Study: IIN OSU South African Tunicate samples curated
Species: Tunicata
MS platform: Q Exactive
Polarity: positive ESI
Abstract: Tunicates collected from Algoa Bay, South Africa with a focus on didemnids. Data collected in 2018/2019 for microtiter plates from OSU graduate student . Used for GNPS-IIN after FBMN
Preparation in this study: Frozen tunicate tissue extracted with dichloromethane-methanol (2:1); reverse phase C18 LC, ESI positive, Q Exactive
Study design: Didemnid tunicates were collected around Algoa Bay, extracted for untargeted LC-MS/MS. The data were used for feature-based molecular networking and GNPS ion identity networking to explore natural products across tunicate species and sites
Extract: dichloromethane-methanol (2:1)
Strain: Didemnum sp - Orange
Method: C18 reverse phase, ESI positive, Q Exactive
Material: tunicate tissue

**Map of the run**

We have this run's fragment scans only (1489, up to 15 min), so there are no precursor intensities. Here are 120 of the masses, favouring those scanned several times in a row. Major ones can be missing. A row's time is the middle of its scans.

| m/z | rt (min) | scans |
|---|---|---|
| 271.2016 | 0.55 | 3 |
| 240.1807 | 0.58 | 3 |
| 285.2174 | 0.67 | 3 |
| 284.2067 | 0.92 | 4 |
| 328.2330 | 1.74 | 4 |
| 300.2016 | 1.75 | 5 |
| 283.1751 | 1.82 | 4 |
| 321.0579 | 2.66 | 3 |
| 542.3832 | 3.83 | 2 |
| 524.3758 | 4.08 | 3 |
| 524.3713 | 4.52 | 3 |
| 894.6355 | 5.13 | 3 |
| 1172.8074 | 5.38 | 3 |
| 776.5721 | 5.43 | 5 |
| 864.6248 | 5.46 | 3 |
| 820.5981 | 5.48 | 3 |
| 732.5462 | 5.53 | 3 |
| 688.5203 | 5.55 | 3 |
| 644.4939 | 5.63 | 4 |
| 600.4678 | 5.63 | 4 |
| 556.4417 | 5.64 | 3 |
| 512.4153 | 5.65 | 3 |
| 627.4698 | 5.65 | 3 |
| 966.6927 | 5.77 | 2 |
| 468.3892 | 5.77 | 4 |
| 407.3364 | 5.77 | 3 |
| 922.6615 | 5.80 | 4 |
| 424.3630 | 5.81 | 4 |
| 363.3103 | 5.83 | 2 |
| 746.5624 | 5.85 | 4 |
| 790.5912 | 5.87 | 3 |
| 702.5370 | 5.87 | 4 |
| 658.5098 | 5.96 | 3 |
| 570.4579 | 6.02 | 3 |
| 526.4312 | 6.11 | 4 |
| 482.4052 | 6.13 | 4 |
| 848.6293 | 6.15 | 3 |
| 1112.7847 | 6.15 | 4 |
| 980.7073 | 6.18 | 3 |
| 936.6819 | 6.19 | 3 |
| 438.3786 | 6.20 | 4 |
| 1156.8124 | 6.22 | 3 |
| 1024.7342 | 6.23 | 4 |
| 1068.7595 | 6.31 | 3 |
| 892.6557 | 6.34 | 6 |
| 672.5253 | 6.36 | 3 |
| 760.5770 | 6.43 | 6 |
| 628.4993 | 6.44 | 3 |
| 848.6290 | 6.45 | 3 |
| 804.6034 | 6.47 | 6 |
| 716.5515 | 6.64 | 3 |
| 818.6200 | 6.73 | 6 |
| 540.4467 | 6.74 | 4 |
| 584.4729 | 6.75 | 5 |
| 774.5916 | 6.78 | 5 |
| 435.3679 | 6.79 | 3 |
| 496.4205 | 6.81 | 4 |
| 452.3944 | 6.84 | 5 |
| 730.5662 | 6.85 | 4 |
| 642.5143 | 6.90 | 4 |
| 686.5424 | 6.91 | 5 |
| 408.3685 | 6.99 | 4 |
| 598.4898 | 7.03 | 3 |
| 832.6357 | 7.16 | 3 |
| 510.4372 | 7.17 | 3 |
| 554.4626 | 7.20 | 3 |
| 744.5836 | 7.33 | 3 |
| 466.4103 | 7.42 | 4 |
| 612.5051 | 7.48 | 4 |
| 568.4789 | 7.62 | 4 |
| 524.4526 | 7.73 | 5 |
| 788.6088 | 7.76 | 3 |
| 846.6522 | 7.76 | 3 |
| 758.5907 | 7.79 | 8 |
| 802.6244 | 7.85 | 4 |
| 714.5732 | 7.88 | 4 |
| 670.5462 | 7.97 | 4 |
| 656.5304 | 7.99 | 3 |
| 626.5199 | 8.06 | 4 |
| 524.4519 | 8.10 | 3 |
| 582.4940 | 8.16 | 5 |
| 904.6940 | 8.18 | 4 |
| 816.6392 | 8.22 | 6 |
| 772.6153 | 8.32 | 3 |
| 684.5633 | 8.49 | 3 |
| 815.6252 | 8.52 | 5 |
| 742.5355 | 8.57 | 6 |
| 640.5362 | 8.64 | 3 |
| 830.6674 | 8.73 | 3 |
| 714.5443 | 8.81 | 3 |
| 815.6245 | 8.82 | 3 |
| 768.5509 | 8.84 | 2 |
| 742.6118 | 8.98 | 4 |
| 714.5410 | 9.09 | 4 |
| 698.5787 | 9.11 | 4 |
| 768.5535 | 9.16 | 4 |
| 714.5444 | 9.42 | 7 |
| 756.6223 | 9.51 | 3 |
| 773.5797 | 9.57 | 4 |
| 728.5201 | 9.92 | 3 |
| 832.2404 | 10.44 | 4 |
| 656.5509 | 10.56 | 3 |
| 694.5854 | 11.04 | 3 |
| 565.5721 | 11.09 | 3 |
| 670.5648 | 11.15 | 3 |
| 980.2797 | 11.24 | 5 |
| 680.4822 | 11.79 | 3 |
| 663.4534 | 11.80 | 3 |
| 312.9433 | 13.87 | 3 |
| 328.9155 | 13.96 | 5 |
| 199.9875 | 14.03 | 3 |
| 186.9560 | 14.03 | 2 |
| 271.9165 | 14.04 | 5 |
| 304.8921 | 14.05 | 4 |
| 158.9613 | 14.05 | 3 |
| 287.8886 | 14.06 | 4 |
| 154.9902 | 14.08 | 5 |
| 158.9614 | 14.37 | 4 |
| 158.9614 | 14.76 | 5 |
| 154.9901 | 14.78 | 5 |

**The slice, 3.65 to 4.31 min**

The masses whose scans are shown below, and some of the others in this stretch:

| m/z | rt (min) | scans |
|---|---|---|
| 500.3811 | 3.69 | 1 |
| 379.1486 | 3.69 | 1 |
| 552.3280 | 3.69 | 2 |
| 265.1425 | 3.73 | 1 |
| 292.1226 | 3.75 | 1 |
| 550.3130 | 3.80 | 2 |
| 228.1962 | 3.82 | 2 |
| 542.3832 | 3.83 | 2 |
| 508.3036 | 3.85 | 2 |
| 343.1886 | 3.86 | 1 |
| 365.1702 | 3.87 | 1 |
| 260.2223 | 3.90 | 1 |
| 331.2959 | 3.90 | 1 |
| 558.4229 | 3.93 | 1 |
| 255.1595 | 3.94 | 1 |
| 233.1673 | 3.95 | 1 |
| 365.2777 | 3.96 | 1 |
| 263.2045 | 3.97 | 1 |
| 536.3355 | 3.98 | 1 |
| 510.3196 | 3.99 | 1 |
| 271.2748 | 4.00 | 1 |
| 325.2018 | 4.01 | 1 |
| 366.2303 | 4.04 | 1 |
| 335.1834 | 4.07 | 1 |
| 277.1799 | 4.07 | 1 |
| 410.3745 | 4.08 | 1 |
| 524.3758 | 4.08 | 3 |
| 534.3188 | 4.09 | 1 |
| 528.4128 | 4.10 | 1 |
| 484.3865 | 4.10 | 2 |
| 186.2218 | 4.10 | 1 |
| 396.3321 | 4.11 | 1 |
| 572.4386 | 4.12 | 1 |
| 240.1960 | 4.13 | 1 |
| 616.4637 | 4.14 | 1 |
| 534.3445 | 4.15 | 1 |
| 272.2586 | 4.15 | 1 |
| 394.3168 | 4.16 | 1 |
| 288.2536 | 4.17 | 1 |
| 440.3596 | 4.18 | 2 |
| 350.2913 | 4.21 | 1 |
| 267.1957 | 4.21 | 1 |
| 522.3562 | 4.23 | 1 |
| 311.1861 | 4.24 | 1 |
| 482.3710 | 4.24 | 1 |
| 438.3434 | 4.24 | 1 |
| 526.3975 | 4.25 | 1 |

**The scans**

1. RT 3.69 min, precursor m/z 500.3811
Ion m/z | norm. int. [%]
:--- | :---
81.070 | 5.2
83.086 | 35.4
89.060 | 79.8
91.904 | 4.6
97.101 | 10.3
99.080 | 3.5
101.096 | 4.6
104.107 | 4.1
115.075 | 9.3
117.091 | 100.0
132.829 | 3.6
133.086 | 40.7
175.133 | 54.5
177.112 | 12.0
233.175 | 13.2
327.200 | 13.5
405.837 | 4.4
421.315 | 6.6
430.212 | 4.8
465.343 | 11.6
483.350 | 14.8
Likely PPG (8), CC(O)COC(C)COC(C)COC(C)COC(C)COC(C)COC(C)COC(C)CO or a close isomer (C24H50O9, [M+NH4]+). Likely class: Organooxygen compounds.
Peaks:
  81.070 C6H9+
  83.086 C6H11+
  89.060 C4H9O2+
  97.101 C7H13+
  101.096 C6H13O+
  115.075 C6H11O2+
  117.091 C6H13O2+
  175.133 C9H19O3+
  233.175 C12H25O4+
  327.200 C14H31O8+
  421.315 C22H45O7+
  465.343 C24H49O8+ loss of H2O + NH3
  483.350 C24H51O9+ loss of NH3
Possible structures for C24H50O9 [M+NH4]+ (probability):
  PPG (8), CC(O)COC(C)COC(C)COC(C)COC(C)COC(C)COC(C)COC(C)CO, p=45%
  CC(O)COC(C)COC(C)COC(C)COCC(C)OCC(C)OCC(C)OCC(C)O, p=11%
  OCCCOCCCOCCCOCCCOCCCOCCCOCCCOCCCO, p=7%
  other, p=37%

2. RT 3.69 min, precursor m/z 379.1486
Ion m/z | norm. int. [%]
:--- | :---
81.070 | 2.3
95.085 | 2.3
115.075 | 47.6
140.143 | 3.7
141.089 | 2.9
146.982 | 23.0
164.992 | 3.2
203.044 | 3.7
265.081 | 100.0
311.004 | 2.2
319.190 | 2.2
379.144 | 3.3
C14H29NaO8P+; most likely C14H29O8P as [M+Na]+. No structure assigned.
Peaks:
  115.075 C6H11O2+
  146.982 C2H5NaO4P+
  265.081 C8H19NaO6P+

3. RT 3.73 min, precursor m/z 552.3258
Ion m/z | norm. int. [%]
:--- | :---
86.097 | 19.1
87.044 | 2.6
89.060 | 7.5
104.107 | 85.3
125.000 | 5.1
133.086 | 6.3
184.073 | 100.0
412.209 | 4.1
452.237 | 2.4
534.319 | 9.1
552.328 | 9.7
Tentatively the lipid LPC 18:2;O2 (C26H50NO9P, [M+H]+).
Peaks:
  86.097 C5H12N+
  89.060 C4H9O2+
  104.107 C5H14NO+
  125.000 C2H6O4P+
  184.073 C5H15NO4P+
  412.209 C17H35NO8P+
  534.319 C26H49NO8P+ loss of H2O
  552.328 C26H51NO9P+ precursor

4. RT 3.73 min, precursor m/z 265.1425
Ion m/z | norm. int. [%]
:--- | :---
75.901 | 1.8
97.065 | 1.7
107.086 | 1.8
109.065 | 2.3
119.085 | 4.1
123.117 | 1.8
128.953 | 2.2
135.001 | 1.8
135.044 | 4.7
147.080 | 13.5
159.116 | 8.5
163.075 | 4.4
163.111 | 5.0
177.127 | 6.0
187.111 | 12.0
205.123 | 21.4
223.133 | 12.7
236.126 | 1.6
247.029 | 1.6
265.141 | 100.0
Ranked ion formulas (unconfirmed): C15H21O4+ 0.42. Precursor loses C2H2O to 223.133, C2H4O2 to 205.123, C6H10O4 to 119.085. Fragments with one fitting formula: 159.116 C12H15+, 123.117 C9H15+, 119.085 C9H11+, 109.065 C7H9O+, 107.086 C8H11+.

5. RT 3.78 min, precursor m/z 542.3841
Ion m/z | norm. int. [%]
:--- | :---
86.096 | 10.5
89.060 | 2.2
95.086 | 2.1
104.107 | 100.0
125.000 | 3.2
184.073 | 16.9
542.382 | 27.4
Composition C26H57NO8P+; not identified further. Likely class: Glycerophospholipids.
Peaks:
  86.096 C5H12N+
  104.107 C5H14NO+
  184.073 C5H15NO4P+
  542.382 C26H57NO8P+ precursor

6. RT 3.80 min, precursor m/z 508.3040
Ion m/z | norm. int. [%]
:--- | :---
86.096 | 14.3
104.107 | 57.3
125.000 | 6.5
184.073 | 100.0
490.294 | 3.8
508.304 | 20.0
C24H47NO8P+; most likely C24H46NO8P as [M+H]+. No structure assigned.
Peaks:
  86.096 C5H12N+
  104.107 C5H14NO+
  125.000 C2H6O4P+
  184.073 C5H15NO4P+
  508.304 C24H47NO8P+ precursor

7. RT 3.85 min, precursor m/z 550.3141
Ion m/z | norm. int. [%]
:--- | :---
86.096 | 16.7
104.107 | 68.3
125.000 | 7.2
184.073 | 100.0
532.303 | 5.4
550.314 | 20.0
Composition C26H49NO9P+; not identified further. Likely class: Glycerophospholipids.
Peaks:
  86.096 C5H12N+
  104.107 C5H14NO+
  125.000 C2H6O4P+
  184.073 C5H15NO4P+
  532.303 C26H47NO8P+ loss of H2O
  550.314 C26H49NO9P+ precursor

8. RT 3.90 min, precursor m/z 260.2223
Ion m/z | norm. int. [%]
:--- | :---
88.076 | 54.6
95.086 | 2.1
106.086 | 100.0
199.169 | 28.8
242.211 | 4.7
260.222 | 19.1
[M+H]+ of C14H29NO3, probably N,N-bis(2-hydroxyethyl)decanamide, CCCCCCCCCC(=O)N(CCO)CCO. Likely class: Fatty Acyls.
Peaks:
  88.076 C4H10NO+
  106.086 C4H12NO2+ (piece *N(CCO)CCO)
  199.169 C12H23O2+ loss of C2H7NO
  242.211 C14H28NO2+ loss of H2O
  260.222 C14H30NO3+ precursor
Possible structures for C14H29NO3 [M+H]+ (probability):
  N,N-bis(2-hydroxyethyl)decanamide, CCCCCCCCCC(=O)N(CCO)CCO, p=77%
  other, p=23%

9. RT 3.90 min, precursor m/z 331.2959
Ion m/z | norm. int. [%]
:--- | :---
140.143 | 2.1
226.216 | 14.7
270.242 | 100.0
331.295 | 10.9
C18H39N2O3+; most likely C18H38N2O3 as [M+H]+. No structure assigned.
Peaks:
  226.216 C14H28NO+
  270.242 C16H32NO2+ loss of C2H7NO
  331.295 C18H39N2O3+ precursor
Possible structures for C18H38N2O3 [M+H]+ (probability):
  CCCCCCCCCCCC(=O)N(CCO)CCNCCO, p=35%
  other, p=65%

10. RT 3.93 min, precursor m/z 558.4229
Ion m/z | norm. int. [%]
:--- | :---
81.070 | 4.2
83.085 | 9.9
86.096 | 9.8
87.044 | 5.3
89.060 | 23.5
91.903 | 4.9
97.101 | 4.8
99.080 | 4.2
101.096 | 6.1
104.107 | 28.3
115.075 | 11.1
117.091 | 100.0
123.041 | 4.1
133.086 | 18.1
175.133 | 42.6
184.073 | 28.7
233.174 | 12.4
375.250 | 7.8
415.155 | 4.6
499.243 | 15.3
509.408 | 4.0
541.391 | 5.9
Composition C27H60NO10+; not identified further.
Peaks:
  81.070 C6H9+
  83.085 C6H11+
  87.044 C4H7O2+
  89.060 C4H9O2+
  97.101 C7H13+
  99.080 C6H11O+
  101.096 C6H13O+
  115.075 C6H11O2+
  117.091 C6H13O2+
  175.133 C9H19O3+
  233.174 C12H25O4+

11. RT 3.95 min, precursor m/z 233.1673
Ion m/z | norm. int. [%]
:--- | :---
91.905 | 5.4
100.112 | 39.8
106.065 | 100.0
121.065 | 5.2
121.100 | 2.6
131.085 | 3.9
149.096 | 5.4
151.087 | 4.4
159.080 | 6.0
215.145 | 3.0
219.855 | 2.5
Ranked ion formulas (unconfirmed): C11H25N2OS+ 0.09. Fragments with one fitting formula: 100.112 C6H14N+.

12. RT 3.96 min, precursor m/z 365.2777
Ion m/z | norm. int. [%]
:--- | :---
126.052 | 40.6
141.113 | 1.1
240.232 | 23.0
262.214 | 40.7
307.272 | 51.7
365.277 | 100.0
[M+Na]+ of C19H38N2O3: Lauramidopropyl betaine, CCCCCCCCCCCC(=O)NCCC[N+](C)(C)CC(=O)[O-], or an isomer much like it.
Peaks:
  126.052 C4H9NNaO2+
  240.232 C15H30NO+
  262.214 C15H29NNaO+
  307.272 C17H36N2NaO+ loss of C2H2O2
  365.277 C19H38N2NaO3+ precursor

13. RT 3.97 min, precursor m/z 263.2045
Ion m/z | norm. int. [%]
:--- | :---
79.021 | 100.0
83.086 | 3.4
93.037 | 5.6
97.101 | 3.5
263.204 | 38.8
Composition C14H31O2S+; not identified further.
Peaks:
  79.021 C2H7OS+
  93.037 C3H9OS+
  263.204 C14H31O2S+ precursor
Possible structures for C14H31O2S [M]+ (probability):
  CCCCCCCCCCC(O)C[S+](C)(C)=O (in silico), p=15%
  C[S+](C)(=O)CCCCCCCCCCCCO (in silico), p=3%
  other, p=82%

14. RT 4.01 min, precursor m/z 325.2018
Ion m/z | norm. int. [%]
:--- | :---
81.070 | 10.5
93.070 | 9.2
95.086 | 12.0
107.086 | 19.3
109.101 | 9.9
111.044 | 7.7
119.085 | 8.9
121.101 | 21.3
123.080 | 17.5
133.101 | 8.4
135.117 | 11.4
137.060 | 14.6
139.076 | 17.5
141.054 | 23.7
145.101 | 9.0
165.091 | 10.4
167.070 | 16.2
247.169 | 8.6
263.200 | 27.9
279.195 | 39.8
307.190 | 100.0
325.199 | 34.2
Composition C18H29O5+; not identified further.
Peaks:
  81.070 C6H9+
  93.070 C7H9+
  95.086 C7H11+
  107.086 C8H11+
  109.101 C8H13+
  111.044 C6H7O2+
  119.085 C9H11+
  121.101 C9H13+
  123.080 C8H11O+
  135.117 C10H15+
  137.060 C8H9O2+
  139.076 C8H11O2+
  141.054 C7H9O3+
  145.101 C11H13+
  165.091 C10H13O2+
  167.070 C9H11O3+
  247.169 C16H23O2+ loss of C2H6O3
  263.200 C17H27O2+ loss of CH2O3
  279.195 C17H27O3+ loss of CH2O2
  307.190 C18H27O4+ loss of H2O
  325.199 C18H29O5+ precursor

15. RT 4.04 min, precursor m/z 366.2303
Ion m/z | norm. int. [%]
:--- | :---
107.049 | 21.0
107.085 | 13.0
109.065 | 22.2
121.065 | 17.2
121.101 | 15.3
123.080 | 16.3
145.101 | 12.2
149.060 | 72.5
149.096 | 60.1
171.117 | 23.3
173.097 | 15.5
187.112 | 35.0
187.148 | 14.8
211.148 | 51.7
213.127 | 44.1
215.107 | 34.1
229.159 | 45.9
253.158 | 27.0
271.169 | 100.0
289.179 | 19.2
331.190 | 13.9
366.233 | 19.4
Ranked ion formulas (unconfirmed): C19H33N3O2P+ 0.08. Fragments with one fitting formula: 171.117 C13H15+, 149.096 C10H13O+, 145.101 C11H13+, 121.101 C9H13+, 121.065 C8H9O+, 109.065 C7H9O+, 107.085 C8H11+.

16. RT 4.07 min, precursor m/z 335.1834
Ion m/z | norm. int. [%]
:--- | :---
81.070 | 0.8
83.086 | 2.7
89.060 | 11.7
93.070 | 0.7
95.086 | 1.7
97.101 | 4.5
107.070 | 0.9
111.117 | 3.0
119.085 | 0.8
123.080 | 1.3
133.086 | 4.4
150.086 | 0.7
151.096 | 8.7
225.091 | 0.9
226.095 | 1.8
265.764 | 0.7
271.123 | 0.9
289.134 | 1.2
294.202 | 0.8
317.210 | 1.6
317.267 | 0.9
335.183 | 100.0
Fragments with one fitting formula: 119.085 C9H11+, 111.117 C8H15+, 107.070 C4H11O3+, 97.101 C7H13+, 95.086 C7H11+, 93.070 C7H9+, 89.060 C4H9O2+, 83.086 C6H11+, 81.070 C6H9+.

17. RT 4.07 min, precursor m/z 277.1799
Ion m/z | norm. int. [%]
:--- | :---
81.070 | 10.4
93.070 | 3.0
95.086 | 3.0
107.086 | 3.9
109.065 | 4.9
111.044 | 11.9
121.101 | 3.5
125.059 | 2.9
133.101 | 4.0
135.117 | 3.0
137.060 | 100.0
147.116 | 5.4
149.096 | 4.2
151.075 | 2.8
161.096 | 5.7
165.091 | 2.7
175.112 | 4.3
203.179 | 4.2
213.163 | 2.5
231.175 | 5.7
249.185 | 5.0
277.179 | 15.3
Composition C17H25O3+; not identified further.
Peaks:
  81.070 C6H9+
  109.065 C7H9O+
  111.044 C6H7O2+
  137.060 C8H9O2+
  147.116 C11H15+
  149.096 C10H13O+
  161.096 C11H13O+
  175.112 C12H15O+
  203.179 C15H23+ loss of C2H2O3
  231.175 C16H23O+ loss of CH2O2
  249.185 C16H25O2+ loss of CO
  277.179 C17H25O3+ precursor

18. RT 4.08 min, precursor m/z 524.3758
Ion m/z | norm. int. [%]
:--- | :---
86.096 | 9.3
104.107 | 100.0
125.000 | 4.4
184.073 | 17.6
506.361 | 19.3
Ranked ion formulas (unconfirmed): C33H50NO4+ 0.26. Fragments with one fitting formula: 104.107 C5H14NO+, 86.096 C5H12N+.

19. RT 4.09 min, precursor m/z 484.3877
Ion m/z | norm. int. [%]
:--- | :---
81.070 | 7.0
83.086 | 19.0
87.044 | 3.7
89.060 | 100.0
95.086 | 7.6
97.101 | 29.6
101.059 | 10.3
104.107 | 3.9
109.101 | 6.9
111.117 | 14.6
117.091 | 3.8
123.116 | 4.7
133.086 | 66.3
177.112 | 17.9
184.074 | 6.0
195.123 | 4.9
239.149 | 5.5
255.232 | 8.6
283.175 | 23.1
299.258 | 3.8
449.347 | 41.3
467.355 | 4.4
C24H54NO8+; most likely C24H50O8 as [M+NH4]+. No structure assigned.
Peaks:
  81.070 C6H9+
  83.086 C6H11+
  89.060 C4H9O2+
  95.086 C7H11+
  97.101 C7H13+
  101.059 C5H9O2+
  109.101 C8H13+
  111.117 C8H15+
  123.116 C9H15+
  195.123 C8H19O5+
  239.149 C10H23O6+
  255.232 C16H31O2+
  283.175 C12H27O7+
  449.347 C24H49O7+ loss of H2O + NH3
Possible structures for C24H50O8 [M+NH4]+ (probability):
  CCCCCCCCCCC(O)COCCOCCOCCOCCOCCOCCO, p=48%
  OCCCCCCCCCCCCOCCOCCOCCOCCOCCOCCO, p=4%
  other, p=48%

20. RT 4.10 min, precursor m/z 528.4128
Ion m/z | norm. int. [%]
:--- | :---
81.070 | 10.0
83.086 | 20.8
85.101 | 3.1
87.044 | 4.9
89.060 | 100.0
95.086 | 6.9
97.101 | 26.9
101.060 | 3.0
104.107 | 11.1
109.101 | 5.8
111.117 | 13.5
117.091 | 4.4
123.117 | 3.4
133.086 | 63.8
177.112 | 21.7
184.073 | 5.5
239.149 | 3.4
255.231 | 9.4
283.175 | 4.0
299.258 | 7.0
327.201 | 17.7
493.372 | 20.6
C26H58NO9+; most likely C26H54O9 as [M+NH4]+. No structure assigned.
Peaks:
  81.070 C6H9+
  83.086 C6H11+
  87.044 C4H7O2+
  89.060 C4H9O2+
  95.086 C7H11+
  97.101 C7H13+
  109.101 C8H13+
  111.117 C8H15+
  117.091 C6H13O2+
  255.231 C16H31O2+
  283.175 C12H27O7+
  327.201 C14H31O8+
  493.372 C26H53O8+ loss of H2O + NH3
Possible structures for C26H54O9 [M+NH4]+ (probability):
  CCCCCCCCCCC(O)COCCOCCOCCOCCOCCOCCOCCO, p=15%
  OCCCCCCCCCCCCOCCOCCOCCOCCOCCOCCOCCO (in silico), p=5%
  CCCCCCCCCCCC(O)OCCOCCOCCOCCOCCOCCOCCO (in silico), p=3%
  other, p=77%

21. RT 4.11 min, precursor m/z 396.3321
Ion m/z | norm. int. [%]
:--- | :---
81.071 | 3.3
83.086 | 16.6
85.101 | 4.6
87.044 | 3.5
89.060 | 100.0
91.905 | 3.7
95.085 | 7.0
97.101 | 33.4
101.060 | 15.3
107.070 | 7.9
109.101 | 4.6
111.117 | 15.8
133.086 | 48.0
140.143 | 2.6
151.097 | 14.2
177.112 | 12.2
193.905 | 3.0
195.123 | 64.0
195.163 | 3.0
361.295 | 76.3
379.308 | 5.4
C20H46NO6+; most likely C20H42O6 as [M+NH4]+. No structure assigned.
Peaks:
  83.086 C6H11+
  85.101 C6H13+
  89.060 C4H9O2+
  95.085 C7H11+
  97.101 C7H13+
  101.060 C5H9O2+
  107.070 C4H11O3+
  109.101 C8H13+
  111.117 C8H15+
  151.097 C6H15O4+
  195.123 C8H19O5+
  361.295 C20H41O5+ loss of H2O + NH3
Possible structures for C20H42O6 [M+NH4]+ (probability):
  CCCCCCCCCCC(O)COCCOCCOCCOCCO, p=23%
  OCCCCCCCCCCCCOCCOCCOCCOCCO, p=6%
  other, p=71%

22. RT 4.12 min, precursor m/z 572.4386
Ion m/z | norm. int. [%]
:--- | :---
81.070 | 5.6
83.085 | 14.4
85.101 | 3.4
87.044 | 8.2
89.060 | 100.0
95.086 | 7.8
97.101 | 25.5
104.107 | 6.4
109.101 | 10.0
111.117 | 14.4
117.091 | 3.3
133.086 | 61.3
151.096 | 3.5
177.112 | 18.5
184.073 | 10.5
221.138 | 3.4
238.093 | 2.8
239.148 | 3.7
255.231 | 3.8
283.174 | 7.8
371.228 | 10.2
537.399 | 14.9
C28H62NO10+; most likely C28H58O10 as [M+NH4]+. No structure assigned.
Peaks:
  81.070 C6H9+
  83.085 C6H11+
  87.044 C4H7O2+
  89.060 C4H9O2+
  95.086 C7H11+
  97.101 C7H13+
  109.101 C8H13+
  111.117 C8H15+
  283.174 C12H27O7+
  371.228 C16H35O9+
  537.399 C28H57O9+ loss of H2O + NH3
Possible structures for C28H58O10 [M+NH4]+ (probability):
  CCCCCCCCCCC(O)COCCOCCOCCOCCOCCOCCOCCOCCO, p=19%
  OCCCCCCCCCCCCOCCOCCOCCOCCOCCOCCOCCOCCO (in silico), p=11%
  other, p=70%

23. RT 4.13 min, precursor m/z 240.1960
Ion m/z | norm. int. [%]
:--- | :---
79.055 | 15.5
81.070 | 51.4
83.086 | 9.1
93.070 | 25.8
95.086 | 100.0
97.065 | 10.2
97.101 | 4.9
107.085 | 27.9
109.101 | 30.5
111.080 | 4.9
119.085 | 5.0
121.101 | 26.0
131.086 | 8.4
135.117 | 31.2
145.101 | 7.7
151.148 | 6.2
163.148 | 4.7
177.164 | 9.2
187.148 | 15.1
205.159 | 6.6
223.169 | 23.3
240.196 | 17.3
Composition C14H26NO2+; not identified further.
Peaks:
  79.055 C6H7+
  81.070 C6H9+
  83.086 C6H11+
  93.070 C7H9+
  95.086 C7H11+
  97.065 C6H9O+
  97.101 C7H13+
  107.085 C8H11+
  109.101 C8H13+
  111.080 C7H11O+
  119.085 C9H11+
  121.101 C9H13+
  131.086 C10H11+
  135.117 C10H15+
  145.101 C11H13+
  151.148 C11H19+ loss of C3H7NO2
  163.148 C12H19+ loss of C2H7NO2
  177.164 C13H21+ loss of CH5NO2
  187.148 C14H19+ loss of 2 H2O + NH3
  205.159 C14H21O+ loss of H2O + NH3
  223.169 C14H23O2+ loss of NH3
  240.196 C14H26NO2+ precursor

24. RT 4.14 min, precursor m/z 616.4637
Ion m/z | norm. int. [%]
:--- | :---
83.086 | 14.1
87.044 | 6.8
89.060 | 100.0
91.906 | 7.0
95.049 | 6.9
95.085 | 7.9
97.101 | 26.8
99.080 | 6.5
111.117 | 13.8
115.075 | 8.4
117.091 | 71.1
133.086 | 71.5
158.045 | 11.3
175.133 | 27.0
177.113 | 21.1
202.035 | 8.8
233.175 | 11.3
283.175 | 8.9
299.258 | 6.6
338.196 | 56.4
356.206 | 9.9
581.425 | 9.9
Composition C30H66NO11+; not identified further.
Peaks:
  83.086 C6H11+
  87.044 C4H7O2+
  89.060 C4H9O2+
  95.049 C6H7O+
  95.085 C7H11+
  97.101 C7H13+
  99.080 C6H11O+
  111.117 C8H15+
  115.075 C6H11O2+
  117.091 C6H13O2+
  158.045 C6H8NO4+
  175.133 C9H19O3+
  202.035 C7H8NO6+
  233.175 C12H25O4+
  283.175 C12H27O7+
  299.258 C18H35O3+
  338.196 C18H28NO5+
  581.425 C30H61O10+ loss of H2O + NH3

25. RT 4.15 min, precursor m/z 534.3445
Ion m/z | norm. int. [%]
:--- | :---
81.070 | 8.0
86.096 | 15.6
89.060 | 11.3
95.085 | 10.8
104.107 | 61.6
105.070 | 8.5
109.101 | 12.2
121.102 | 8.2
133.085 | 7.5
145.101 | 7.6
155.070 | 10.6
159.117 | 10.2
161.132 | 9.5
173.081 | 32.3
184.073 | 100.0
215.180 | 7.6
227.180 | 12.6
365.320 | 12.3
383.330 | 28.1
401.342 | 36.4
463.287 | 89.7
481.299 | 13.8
Fragments with one fitting formula: 161.132 C12H17+, 159.117 C12H15+, 155.070 C8H11O3+, 145.101 C11H13+, 121.102 C9H13+, 109.101 C8H13+, 105.070 C8H9+, 104.107 C5H14NO+, 95.085 C7H11+, 89.060 C4H9O2+, 86.096 C5H12N+, 81.070 C6H9+.

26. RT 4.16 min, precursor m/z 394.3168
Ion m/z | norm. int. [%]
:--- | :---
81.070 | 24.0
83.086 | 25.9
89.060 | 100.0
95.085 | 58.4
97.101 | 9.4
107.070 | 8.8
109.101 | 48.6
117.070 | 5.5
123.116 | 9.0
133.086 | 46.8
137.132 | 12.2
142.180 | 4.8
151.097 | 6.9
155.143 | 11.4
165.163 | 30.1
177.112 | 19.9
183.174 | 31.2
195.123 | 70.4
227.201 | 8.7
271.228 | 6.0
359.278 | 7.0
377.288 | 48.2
C20H44NO6+; most likely C20H40O6 as [M+NH4]+. No structure assigned. Likely class: Organooxygen compounds.
Peaks:
  81.070 C6H9+
  83.086 C6H11+
  89.060 C4H9O2+
  95.085 C7H11+
  97.101 C7H13+
  107.070 C4H11O3+
  109.101 C8H13+
  117.070 C9H9+
  123.116 C9H15+
  137.132 C10H17+
  151.097 C6H15O4+
  155.143 C10H19O+
  165.163 C12H21+
  183.174 C12H23O+
  195.123 C8H19O5+
  359.278 C20H39O5+ loss of H2O + NH3
  377.288 C20H41O6+ loss of NH3

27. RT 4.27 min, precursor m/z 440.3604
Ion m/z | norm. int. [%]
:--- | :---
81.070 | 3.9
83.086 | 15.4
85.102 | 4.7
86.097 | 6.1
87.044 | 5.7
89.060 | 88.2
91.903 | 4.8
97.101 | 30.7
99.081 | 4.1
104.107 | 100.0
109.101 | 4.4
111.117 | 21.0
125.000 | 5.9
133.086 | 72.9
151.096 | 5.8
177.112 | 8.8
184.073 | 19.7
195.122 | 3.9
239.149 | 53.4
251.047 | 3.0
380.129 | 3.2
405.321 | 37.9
Composition C22H50NO7+; not identified further.
Peaks:
  83.086 C6H11+
  85.102 C6H13+
  87.044 C4H7O2+
  89.060 C4H9O2+
  97.101 C7H13+
  99.081 C6H11O+
  109.101 C8H13+
  111.117 C8H15+
  151.096 C6H15O4+
  239.149 C10H23O6+
  405.321 C22H45O6+ loss of H2O + NH3

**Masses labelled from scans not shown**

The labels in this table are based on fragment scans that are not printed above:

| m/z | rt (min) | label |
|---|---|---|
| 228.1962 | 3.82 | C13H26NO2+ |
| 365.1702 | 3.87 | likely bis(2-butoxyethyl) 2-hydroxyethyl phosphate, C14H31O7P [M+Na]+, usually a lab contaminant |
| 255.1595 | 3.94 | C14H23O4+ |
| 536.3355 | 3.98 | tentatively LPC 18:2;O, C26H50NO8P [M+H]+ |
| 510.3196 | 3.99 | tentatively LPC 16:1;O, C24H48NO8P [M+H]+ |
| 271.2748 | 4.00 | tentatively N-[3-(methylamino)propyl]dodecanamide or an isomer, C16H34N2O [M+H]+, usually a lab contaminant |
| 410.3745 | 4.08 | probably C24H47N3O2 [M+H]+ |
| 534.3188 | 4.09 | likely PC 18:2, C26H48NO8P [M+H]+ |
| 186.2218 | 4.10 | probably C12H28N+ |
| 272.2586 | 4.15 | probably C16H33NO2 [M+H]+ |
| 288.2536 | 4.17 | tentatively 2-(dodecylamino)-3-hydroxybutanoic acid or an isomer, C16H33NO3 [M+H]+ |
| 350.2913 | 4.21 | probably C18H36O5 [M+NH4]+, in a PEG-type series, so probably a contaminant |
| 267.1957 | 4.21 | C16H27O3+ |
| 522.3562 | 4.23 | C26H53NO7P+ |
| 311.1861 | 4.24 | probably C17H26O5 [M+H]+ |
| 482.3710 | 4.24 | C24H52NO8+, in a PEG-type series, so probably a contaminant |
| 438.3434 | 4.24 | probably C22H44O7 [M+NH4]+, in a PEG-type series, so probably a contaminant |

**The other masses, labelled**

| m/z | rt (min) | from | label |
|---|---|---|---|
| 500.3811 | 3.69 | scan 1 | likely PPG (8) or an isomer, C24H50O9 [M+NH4]+, usually a lab contaminant |
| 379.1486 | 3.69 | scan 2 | probably C14H29O8P [M+Na]+ |
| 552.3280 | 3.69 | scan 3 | tentatively LPC 18:2;O2, C26H50NO9P [M+H]+ |
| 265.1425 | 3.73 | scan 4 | no label |
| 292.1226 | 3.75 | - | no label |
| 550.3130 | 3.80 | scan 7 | C26H49NO9P+ |
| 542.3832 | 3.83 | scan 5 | C26H57NO8P+ |
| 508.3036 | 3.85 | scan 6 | probably C24H46NO8P [M+H]+ |
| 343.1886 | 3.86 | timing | probably [M+H]+ of the molecule that gives 365.1702 (likely bis(2-butoxyethyl) 2-hydroxyethyl phosphate), usually a lab contaminant |
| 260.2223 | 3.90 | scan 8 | likely N,N-bis(2-hydroxyethyl)decanamide, C14H29NO3 [M+H]+, usually a lab contaminant |
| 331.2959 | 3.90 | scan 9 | probably C18H38N2O3 [M+H]+ |
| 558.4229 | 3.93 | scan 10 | C27H60NO10+ |
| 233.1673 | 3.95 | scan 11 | no label |
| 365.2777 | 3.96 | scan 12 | Lauramidopropyl betaine or an isomer, C19H38N2O3 [M+Na]+, usually a lab contaminant |
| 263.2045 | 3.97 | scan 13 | C14H31O2S+ |
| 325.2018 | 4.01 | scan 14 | C18H29O5+ |
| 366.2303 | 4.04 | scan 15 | no label |
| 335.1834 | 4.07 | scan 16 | no label |
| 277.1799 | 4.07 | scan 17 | C17H25O3+ |
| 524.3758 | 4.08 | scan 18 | no label |
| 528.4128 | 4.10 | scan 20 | probably C26H54O9 [M+NH4]+, in a PEG-type series, so probably a contaminant |
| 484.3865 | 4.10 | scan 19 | probably C24H50O8 [M+NH4]+, in a PEG-type series, so probably a contaminant |
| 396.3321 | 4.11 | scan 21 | probably C20H42O6 [M+NH4]+, in a PEG-type series, so probably a contaminant |
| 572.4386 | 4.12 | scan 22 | probably C28H58O10 [M+NH4]+, in a PEG-type series, so probably a contaminant |
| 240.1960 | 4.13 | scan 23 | C14H26NO2+ |
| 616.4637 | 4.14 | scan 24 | C30H66NO11+, in a PEG-type series, so probably a contaminant |
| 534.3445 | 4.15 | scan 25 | no label |
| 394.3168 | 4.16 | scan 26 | probably C20H40O6 [M+NH4]+, in a PEG-type series, so probably a contaminant |
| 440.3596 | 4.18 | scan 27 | C22H50NO7+, in a PEG-type series, so probably a contaminant |
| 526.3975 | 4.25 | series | probably an ethoxylated polymer, one of a series with steps of C2H4O |

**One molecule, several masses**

- At 3.87 min, 2 masses probably come from one molecule, likely bis(2-butoxyethyl) 2-hydroxyethyl phosphate (C14H31O7P), usually a lab contaminant: 365.1702 [M+Na]+ and 343.1886 [M+H]+.